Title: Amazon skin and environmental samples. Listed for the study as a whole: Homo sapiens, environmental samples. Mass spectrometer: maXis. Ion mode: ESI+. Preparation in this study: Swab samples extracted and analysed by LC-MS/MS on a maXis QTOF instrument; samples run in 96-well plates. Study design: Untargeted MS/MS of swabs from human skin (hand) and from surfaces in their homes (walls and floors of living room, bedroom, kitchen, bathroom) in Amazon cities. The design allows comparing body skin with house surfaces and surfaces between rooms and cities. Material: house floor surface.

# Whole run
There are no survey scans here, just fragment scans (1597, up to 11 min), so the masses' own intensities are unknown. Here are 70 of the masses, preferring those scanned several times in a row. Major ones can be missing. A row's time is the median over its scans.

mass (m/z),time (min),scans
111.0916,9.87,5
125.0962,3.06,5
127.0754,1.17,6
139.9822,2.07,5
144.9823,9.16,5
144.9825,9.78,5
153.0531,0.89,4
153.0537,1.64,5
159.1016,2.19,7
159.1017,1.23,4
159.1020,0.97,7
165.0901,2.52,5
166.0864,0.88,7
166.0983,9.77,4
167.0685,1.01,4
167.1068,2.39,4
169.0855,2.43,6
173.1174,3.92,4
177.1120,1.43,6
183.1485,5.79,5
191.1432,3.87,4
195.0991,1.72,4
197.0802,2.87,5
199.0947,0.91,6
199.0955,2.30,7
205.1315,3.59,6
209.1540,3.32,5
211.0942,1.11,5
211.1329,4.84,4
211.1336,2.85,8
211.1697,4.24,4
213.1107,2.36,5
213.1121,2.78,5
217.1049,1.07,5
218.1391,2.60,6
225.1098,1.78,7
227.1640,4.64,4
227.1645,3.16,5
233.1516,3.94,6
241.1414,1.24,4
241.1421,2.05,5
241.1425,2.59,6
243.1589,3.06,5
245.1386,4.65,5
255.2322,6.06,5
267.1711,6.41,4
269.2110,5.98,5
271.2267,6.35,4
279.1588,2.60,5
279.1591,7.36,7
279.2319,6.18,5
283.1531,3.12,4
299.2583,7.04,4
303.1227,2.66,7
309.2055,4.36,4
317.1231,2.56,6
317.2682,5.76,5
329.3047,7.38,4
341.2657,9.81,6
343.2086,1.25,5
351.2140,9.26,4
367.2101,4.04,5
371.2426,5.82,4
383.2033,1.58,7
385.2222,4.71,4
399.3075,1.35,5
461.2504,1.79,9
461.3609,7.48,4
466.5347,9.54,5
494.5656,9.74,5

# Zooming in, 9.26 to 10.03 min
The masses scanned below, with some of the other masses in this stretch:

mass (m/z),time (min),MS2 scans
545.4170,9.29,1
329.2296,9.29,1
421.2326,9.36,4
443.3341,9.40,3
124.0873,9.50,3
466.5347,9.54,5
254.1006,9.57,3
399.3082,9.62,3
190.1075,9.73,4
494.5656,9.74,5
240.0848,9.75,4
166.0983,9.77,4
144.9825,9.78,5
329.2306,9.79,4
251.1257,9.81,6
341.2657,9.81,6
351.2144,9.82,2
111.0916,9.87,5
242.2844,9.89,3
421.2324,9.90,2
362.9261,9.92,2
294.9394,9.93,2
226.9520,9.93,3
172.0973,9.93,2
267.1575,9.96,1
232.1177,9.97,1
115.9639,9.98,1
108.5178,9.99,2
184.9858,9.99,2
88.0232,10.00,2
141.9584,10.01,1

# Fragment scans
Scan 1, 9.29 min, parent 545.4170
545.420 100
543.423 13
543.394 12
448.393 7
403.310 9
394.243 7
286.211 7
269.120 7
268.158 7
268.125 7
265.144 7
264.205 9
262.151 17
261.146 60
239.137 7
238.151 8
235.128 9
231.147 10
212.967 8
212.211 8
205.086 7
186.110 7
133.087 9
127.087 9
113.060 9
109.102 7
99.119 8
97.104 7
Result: Fragments with one fitting formula: 133.087 C6H13O3+, 127.087 C6H11N2O+, 109.102 C8H13+.

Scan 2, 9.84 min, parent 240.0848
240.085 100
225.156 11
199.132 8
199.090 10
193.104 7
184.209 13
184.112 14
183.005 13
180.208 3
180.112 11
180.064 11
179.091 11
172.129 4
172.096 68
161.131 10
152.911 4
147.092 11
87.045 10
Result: Tentative composition C9H15NNaO5+. This ion alone may not settle the call.

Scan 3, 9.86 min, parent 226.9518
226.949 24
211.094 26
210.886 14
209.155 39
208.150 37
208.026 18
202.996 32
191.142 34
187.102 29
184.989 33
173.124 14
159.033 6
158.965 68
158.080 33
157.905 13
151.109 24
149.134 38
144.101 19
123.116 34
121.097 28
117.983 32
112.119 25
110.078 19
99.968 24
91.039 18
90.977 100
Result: Reads as salt cluster ion. This scan alone may not settle the call.

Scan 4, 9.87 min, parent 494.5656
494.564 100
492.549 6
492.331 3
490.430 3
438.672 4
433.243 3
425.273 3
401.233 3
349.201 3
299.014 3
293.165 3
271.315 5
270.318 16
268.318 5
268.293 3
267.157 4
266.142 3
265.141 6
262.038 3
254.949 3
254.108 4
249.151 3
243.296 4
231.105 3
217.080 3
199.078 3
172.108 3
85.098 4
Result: Tentative composition C34H72N+.

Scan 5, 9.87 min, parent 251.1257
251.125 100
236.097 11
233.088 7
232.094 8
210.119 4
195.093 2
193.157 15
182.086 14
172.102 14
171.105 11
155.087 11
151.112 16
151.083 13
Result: Tentative composition C12H20NaO4+. This scan alone may not settle the call.

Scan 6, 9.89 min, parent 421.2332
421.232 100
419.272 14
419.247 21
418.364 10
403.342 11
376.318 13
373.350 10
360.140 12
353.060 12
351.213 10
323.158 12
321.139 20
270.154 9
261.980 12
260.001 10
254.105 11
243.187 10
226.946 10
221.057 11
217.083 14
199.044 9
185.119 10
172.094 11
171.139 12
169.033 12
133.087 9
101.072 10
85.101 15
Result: Tentative composition C18H39NaO7P+.

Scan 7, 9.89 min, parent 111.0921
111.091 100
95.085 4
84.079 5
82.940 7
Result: Tentative composition C6H11N2+. This scan alone may not settle the call.

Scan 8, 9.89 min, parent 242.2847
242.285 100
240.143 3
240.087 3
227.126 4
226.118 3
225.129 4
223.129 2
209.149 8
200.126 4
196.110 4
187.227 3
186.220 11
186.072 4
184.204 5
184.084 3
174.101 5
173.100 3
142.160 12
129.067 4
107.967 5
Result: [M]+ of C16H36N; best candidate, uncertain: Tetrabutylammonium, CCCC[N+](CCCC)(CCCC)CCCC.

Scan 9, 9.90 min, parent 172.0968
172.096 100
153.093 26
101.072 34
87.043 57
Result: The ion is C8H14NO3+.

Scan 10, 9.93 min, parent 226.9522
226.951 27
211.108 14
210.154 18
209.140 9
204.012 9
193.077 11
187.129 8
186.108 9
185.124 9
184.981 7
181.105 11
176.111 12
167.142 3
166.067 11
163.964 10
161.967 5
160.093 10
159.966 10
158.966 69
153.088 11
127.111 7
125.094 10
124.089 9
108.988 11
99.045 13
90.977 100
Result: Reads as salt cluster ion. This scan alone may not settle the call.

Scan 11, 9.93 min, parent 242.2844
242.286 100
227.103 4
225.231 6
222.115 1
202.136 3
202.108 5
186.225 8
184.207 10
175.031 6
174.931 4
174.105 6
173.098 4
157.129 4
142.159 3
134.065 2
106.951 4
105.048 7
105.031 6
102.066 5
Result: The ion is C16H36N+.

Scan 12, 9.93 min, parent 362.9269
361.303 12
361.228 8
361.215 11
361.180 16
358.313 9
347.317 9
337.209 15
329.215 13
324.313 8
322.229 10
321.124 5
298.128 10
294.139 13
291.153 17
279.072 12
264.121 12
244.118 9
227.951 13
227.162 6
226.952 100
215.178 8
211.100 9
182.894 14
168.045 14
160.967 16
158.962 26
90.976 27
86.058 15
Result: Reads as salt cluster ion. This scan alone may not settle the call.

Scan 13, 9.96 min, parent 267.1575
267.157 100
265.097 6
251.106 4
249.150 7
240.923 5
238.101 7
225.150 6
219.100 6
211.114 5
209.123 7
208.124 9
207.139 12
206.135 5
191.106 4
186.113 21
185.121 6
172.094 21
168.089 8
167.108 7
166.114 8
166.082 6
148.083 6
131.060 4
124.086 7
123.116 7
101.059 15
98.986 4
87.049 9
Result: Fragments with one fitting formula: 131.060 C8H7N2+, 124.086 C6H10N3+.

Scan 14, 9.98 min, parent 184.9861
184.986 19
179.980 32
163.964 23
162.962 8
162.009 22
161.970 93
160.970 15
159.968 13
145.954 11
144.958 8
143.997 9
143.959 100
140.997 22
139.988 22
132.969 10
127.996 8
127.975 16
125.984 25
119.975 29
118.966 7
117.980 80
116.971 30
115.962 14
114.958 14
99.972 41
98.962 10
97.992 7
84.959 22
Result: Reads as inorganic or metal-containing ion.

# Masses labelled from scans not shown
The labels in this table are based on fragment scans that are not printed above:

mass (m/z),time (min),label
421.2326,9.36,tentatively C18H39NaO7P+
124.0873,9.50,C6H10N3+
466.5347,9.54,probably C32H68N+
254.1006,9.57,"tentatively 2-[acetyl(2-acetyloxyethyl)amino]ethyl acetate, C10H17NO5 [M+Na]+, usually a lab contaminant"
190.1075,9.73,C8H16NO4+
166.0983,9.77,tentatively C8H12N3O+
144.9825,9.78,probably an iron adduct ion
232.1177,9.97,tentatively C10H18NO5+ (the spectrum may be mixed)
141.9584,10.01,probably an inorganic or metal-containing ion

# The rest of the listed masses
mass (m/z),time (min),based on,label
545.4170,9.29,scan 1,unlabelled
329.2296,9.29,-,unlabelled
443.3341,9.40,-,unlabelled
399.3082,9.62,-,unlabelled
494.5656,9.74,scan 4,tentatively C34H72N+
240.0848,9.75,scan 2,tentatively C9H15NNaO5+
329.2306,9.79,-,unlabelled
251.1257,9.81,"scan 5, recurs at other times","tentatively C12H20NaO4+ (perhaps background, or a peak's tail)"
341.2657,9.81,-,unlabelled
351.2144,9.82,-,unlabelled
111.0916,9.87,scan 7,tentatively C6H11N2+
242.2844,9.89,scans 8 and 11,"tentatively Tetrabutylammonium, C16H36N [M]+, usually a lab contaminant"
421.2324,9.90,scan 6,tentatively C18H39NaO7P+
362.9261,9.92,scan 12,probably a salt cluster ion
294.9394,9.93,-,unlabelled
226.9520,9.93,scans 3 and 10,probably a salt cluster ion
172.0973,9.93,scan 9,probably C8H14NO3+
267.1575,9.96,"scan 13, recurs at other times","unlabelled (perhaps background, or a peak's tail)"
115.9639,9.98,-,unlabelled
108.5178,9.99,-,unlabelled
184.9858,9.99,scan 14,probably an inorganic or metal-containing ion
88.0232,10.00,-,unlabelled